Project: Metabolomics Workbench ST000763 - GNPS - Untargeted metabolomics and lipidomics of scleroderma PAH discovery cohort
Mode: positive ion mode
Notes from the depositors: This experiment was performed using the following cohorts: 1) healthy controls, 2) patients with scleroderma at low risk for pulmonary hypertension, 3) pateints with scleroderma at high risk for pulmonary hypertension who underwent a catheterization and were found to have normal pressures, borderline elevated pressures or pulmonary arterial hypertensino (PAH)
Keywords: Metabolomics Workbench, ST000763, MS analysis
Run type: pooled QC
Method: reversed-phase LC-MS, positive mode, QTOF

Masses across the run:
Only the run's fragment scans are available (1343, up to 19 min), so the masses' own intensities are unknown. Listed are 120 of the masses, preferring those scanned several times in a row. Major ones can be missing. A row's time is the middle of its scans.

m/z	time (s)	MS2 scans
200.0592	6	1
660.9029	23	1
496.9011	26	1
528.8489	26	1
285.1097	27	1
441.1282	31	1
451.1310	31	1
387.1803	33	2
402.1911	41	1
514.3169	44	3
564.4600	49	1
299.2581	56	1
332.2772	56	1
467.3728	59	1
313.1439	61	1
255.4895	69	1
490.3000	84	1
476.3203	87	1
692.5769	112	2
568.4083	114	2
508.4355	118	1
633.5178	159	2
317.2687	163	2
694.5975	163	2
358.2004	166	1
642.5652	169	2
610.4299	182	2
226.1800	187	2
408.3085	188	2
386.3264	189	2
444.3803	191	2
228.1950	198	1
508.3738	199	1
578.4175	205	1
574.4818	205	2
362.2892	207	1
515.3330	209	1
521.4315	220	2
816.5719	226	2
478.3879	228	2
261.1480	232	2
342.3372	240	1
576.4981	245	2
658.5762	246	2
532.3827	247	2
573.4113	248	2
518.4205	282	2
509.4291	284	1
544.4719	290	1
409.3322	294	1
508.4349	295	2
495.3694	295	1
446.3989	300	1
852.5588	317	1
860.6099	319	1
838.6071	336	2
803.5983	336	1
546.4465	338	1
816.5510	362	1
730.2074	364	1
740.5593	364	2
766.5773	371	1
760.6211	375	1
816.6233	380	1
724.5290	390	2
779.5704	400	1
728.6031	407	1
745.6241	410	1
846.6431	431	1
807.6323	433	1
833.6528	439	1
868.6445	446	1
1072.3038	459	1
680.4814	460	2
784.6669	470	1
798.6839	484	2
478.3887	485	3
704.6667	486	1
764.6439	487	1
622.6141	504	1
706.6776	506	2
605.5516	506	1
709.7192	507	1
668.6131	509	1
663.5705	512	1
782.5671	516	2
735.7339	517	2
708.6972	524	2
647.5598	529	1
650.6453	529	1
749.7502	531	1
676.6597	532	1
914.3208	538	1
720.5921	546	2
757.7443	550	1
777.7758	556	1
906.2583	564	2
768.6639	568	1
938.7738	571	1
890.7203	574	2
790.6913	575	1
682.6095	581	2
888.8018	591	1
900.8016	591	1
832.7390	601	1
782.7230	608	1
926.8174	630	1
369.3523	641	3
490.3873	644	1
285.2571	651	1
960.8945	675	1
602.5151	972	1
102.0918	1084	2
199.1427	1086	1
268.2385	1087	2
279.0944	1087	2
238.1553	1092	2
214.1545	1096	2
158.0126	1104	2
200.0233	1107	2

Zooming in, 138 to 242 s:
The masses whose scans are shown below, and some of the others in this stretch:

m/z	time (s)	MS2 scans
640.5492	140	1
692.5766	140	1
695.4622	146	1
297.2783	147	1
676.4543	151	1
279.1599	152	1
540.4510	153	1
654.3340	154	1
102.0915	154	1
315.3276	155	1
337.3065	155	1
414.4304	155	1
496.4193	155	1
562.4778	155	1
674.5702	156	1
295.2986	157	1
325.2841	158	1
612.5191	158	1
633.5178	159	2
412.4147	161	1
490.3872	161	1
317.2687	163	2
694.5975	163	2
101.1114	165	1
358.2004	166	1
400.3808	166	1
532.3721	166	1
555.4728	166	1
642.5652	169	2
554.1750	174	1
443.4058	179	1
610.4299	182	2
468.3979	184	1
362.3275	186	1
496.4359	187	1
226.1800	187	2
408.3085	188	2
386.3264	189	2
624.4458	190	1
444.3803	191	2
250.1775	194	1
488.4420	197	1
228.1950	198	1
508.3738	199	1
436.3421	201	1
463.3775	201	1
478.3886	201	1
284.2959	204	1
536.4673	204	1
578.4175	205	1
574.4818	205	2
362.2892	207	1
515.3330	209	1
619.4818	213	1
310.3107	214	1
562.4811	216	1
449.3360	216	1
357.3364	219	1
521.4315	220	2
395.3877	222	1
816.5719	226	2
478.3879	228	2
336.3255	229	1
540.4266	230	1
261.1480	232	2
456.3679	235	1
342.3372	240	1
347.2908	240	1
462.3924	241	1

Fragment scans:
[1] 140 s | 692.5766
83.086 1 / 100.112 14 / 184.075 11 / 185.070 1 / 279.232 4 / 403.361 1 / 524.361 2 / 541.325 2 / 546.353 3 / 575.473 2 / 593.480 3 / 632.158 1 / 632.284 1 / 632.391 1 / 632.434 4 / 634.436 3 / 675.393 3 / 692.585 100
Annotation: Low-mass fragments fit 100.112 C6H14N+, 83.086 C6H11+. No confident formula. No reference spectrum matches.

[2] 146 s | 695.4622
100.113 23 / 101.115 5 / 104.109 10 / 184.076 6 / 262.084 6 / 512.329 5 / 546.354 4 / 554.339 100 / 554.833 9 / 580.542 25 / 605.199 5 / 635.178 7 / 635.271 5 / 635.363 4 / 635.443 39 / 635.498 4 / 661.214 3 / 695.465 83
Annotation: Losses from the precursor: C2H4O2 to 635.443. Low-mass fragments fit 100.113 C6H14N+. No confident formula. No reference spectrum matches.

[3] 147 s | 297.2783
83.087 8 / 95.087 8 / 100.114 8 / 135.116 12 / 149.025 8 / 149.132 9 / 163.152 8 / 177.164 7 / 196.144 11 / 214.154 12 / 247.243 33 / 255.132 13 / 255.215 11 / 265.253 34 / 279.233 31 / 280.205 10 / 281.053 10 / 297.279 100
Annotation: Losses from the precursor: CH4O to 265.253. Low-mass fragments fit 83.087 C6H11+. No confident formula. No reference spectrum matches.

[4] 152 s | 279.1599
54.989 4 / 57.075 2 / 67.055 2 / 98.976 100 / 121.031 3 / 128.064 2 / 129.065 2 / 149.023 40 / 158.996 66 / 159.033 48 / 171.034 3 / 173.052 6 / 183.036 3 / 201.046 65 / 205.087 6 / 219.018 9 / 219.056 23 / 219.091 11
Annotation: Reads as calcium adduct ion (CaC10H27N2O4+).

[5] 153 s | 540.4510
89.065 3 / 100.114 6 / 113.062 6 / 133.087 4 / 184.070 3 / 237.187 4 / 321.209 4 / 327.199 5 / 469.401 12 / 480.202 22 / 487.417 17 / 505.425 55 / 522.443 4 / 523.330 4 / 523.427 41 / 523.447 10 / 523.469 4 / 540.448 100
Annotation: Losses from the precursor: NH3 to 523.427. Low-mass fragments fit 133.087 C6H13O3+, 100.114 C6H14N+. No confident formula. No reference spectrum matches.

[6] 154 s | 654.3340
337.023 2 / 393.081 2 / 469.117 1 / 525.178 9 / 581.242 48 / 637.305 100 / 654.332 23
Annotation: [M+NH4]+ of C33H50O8P2; best candidate, uncertain: CC(C)(C)c1ccc(OP2(=O)OCC3(CO2)COP(=O)(Oc2ccc(C(C)(C)C)cc2C(C)(C)C)OC3)c(C(C)(C)C)c1.
Possible structures for C33H50O8P2 [M+NH4]+ (probability):
- CC(C)(C)c1ccc(OP2(=O)OCC3(CO2)COP(=O)(Oc2ccc(C(C)(C)C)cc2C(C)(C)C)OC3)c(C(C)(C)C)c1, p=63%
- other, p=37%
Peaks:
- 654.332: C33H54NO8P2+ precursor
- 637.305: C33H51O8P2+ loss of NH3
- 581.242: C29H43O8P2+ loss of C4H11N

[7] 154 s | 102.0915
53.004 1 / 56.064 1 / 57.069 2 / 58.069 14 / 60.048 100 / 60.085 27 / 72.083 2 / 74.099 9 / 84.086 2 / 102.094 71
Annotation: Ion formula probably C5H12NO+.

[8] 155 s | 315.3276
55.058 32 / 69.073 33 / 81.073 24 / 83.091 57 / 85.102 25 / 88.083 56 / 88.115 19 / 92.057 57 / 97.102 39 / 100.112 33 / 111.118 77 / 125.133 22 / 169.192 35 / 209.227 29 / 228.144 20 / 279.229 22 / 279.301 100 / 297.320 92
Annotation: Ion formula probably C20H43O2+. A better scan would help confirm this.

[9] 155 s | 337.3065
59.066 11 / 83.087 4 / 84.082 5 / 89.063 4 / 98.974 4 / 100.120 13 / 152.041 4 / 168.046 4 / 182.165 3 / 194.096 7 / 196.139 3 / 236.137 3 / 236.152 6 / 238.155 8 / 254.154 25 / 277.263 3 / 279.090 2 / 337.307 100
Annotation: Low-mass fragments fit 84.082 C5H10N+, 83.087 C6H11+. Possible markers: 84.082 (lysine or pipecolate immonium). No confident formula. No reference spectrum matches.

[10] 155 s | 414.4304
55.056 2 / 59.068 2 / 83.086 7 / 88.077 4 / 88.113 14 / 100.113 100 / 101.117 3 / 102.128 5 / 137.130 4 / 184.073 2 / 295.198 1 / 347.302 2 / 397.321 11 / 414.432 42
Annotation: Composition C26H56NO2+; not identified further. Likely class: Fatty Acyls.
Peaks:
- 414.432: C26H56NO2+ precursor
- 83.086: C6H11+

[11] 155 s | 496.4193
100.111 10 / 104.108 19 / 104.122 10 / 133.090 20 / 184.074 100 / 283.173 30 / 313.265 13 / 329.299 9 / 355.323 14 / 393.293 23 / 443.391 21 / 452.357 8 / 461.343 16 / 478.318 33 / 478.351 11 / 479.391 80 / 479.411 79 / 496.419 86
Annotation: Low-mass fragments fit 104.108 C5H14NO+, 100.111 C6H14N+. Possible markers: 104.108 (choline). No confident formula. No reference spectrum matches.

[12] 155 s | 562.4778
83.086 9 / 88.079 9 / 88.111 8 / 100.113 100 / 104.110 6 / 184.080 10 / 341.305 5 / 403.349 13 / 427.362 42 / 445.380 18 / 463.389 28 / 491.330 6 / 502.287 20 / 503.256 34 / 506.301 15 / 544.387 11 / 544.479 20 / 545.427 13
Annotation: Low-mass fragments fit 100.113 C6H14N+, 88.111 C5H14N+, 83.086 C6H11+. No confident formula. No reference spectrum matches.

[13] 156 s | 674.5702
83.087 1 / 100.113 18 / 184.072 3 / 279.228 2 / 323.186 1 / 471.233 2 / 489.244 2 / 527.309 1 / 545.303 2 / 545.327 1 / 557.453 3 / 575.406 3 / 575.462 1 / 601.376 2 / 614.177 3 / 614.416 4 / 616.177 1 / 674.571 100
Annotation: Ion formula probably C42H76NO5+. A better scan would help confirm this.
Peaks:
- 674.571: C42H76NO5+ precursor
- 323.186: C18H27O5+
- 100.113: C6H14N+

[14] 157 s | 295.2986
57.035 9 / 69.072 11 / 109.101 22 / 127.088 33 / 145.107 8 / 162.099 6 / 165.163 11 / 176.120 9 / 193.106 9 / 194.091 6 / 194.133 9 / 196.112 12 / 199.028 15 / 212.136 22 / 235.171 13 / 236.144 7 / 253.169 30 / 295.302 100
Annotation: Low-mass fragments fit 57.035 C3H5O+. No confident formula. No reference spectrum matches.

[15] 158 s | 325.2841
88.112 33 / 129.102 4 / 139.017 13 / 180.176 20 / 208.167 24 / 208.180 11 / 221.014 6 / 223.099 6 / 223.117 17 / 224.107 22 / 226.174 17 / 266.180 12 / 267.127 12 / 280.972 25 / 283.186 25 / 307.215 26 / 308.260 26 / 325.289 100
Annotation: Losses from the precursor: NH3 to 308.260. Low-mass fragments fit 88.112 C5H14N+. No confident formula. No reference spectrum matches.

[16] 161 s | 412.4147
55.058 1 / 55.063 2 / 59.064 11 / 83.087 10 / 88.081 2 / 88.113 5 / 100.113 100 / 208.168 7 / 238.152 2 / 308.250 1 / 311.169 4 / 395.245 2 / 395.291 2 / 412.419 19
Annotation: Ion C26H54NO2+, likely [M+H]+ of C26H53NO2; structure open. A better scan would help confirm this.
Possible structures for C26H53NO2 [M+H]+ (probability):
- CCCCCCCCCCCCCCCCCCCC(=O)NCCCCCCO (in silico), p=10%
- other, p=90%
Peaks:
- 412.419: C26H54NO2+ precursor
- 100.113: C6H14N+
- 88.113: C5H14N+

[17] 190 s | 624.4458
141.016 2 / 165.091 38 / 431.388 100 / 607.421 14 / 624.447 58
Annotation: Ion C35H62NO8+, likely [M+NH4]+ of C35H58O8; structure open. Likely class: Prenol lipids.
Possible structures for C35H58O8 [M+NH4]+ (probability):
- Cc1c(C)c2c(c(C)c1OC1OC(C(=O)O)C(O)C(O)C1O)CCC(C)(CCCC(C)CCCC(C)CCCC(C)C)O2 (in silico), p=23%
- other, p=77%
Peaks:
- 624.447: C35H62NO8+ precursor
- 607.421: C35H59O8+ loss of NH3
- 431.388: C29H51O2+
- 165.091: C10H13O2+

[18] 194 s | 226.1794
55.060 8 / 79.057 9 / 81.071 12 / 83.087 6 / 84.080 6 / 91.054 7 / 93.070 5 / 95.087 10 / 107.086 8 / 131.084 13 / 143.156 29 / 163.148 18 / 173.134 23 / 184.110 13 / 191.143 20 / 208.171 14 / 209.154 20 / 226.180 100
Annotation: Composition C13H24NO2+; not identified further.
Peaks:
- 226.180: C13H24NO2+ precursor
- 209.154: C13H21O2+ loss of NH3
- 208.171: C13H22NO+ loss of H2O
- 191.143: C13H19O+ loss of H2O + NH3
- 173.134: C13H17+ loss of 2 H2O + NH3
- 163.148: C12H19+ loss of CH5NO2
- 107.086: C8H11+
- 93.070: C7H9+
- 91.054: C7H7+
- 83.087: C6H11+
- 81.071: C6H9+

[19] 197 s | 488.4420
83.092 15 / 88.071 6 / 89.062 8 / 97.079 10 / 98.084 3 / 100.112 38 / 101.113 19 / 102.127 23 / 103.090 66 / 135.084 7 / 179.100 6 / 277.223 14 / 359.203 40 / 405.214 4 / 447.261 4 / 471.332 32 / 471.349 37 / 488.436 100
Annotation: Low-mass fragments fit 102.127 C6H16N+, 100.112 C6H14N+. No confident formula. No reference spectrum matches.

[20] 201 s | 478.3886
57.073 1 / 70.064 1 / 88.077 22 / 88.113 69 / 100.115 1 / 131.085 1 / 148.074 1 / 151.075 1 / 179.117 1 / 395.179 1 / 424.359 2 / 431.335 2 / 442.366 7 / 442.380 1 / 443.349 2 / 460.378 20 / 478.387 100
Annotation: Composition C29H52NO4+; not identified further.
Peaks:
- 478.387: C29H52NO4+ precursor
- 460.378: C29H50NO3+ loss of H2O
- 88.113: C5H14N+
- 88.077: C4H10NO+

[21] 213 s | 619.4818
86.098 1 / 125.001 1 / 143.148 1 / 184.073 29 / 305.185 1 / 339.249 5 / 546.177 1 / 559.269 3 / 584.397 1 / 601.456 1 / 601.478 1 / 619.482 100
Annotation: Fragments are those of a sphingomyelin. Mass fits SM 28:1;O2, C33H67N2O6P, as [M+H]+.
Peaks:
- 619.482: C33H68N2O6P+ precursor
- 184.073: C5H15NO4P+

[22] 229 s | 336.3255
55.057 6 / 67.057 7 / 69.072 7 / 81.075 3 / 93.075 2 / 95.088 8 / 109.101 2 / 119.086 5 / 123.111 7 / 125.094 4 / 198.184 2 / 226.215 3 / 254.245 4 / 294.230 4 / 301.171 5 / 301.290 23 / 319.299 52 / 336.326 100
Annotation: Composition C22H42NO+; not identified further.
Peaks:
- 336.326: C22H42NO+ precursor
- 319.299: C22H39O+ loss of NH3
- 301.290: C22H37+ loss of H2O + NH3
- 119.086: C9H11+
- 109.101: C8H13+

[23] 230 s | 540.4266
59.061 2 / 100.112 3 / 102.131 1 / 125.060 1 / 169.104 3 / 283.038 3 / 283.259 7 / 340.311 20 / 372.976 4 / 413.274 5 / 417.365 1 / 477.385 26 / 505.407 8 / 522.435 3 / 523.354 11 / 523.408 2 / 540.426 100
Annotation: Low-mass fragments fit 100.112 C6H14N+, 59.061 C2H7N2+. No confident formula. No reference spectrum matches.

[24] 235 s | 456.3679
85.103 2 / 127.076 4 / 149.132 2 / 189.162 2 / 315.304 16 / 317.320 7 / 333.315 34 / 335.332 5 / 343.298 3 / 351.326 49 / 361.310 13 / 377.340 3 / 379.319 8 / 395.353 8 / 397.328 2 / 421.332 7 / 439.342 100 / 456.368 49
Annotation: Ion C26H50NO5+, likely [M+NH4]+ of C26H46O5; structure open. Likely class: Fatty Acyls.
Possible structures for C26H46O5 [M+NH4]+ (probability):
- CCCCCCCCCCCCCCCCCC=C1CC(CO)(COC(C)=O)OC1=O, p=46%
- other, p=54%
Peaks:
- 456.368: C26H50NO5+ precursor
- 439.342: C26H47O5+ loss of NH3
- 421.332: C26H45O4+ loss of H2O + NH3
- 395.353: C25H47O3+ loss of CH3NO2
- 361.310: C24H41O2+
- 351.326: C23H43O2+
- 335.332: C23H43O+
- 333.315: C23H41O+
- 317.320: C23H41+
- 315.304: C23H39+

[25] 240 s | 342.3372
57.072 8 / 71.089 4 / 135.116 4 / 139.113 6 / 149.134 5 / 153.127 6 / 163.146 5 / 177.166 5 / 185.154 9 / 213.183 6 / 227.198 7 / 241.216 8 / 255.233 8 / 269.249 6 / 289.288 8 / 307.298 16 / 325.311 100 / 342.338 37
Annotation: Composition C21H44NO2+; not identified further.
Possible structures for C21H40O2 [M+NH4]+ (probability):
- 10-[(1R,2S)-2-octylcyclopropyl]decanoic acid, CCCCCCCCC1CC1CCCCCCCCCC(=O)O, p=10%
- other, p=90%
Peaks:
- 342.338: C21H44NO2+ precursor
- 325.311: C21H41O2+ loss of NH3
- 289.288: C21H37+ loss of 2 H2O + NH3
- 269.249: C17H33O2+ loss of C4H11N
- 255.233: C16H31O2+ loss of C5H13N
- 241.216: C15H29O2+
- 185.154: C11H21O2+
- 153.127: C10H17O+
- 149.134: C11H17+
- 139.113: C9H15O+

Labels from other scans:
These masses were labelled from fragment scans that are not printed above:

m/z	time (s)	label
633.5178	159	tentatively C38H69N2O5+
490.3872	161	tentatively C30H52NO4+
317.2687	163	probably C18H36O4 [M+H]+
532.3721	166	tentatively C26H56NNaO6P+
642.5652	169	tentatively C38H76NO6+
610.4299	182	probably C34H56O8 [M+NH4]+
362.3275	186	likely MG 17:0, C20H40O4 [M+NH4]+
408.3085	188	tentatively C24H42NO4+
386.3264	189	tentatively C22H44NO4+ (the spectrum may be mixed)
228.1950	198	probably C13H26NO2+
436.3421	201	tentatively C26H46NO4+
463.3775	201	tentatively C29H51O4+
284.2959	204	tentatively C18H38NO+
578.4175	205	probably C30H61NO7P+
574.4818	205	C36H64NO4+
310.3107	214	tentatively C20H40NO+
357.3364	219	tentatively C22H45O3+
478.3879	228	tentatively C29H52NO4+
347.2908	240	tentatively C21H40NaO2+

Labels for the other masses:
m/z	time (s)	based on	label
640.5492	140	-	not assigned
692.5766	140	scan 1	not assigned
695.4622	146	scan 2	not assigned
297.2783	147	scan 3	not assigned
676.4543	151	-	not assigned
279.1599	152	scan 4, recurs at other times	probably a calcium adduct ion (perhaps background, or a peak's tail)
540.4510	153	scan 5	not assigned
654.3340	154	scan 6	tentatively CC(C)(C)c1ccc(OP2(=O)OCC3(CO2)COP(=O)(Oc2ccc(C(C)(C)C)cc2C(C)(C)C)OC3)c(C(C)(C)C)c1, C33H50O8P2 [M+NH4]+, usually a lab contaminant
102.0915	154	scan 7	tentatively C5H12NO+
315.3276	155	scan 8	tentatively C20H43O2+
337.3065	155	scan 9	not assigned
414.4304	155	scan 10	C26H56NO2+
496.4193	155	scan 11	not assigned
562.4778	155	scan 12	not assigned
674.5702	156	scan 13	tentatively C42H76NO5+
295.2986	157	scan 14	not assigned
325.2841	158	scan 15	not assigned
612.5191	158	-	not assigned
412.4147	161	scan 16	probably C26H53NO2 [M+H]+
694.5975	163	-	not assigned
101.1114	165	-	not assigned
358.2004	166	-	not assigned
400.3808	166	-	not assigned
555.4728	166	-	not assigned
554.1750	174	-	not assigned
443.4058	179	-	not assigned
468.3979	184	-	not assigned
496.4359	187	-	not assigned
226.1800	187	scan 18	C13H24NO2+
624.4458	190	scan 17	probably C35H58O8 [M+NH4]+
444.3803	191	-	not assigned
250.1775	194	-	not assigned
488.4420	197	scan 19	not assigned
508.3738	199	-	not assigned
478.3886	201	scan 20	C29H52NO4+
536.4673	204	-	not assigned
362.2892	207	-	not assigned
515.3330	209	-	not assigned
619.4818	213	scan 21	SM 28:1;O2, C33H67N2O6P [M+H]+
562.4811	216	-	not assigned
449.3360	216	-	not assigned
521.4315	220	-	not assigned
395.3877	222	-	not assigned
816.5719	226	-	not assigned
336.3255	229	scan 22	C22H42NO+
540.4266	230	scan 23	not assigned
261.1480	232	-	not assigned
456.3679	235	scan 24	probably C26H46O5 [M+NH4]+
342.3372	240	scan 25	C21H44NO2+
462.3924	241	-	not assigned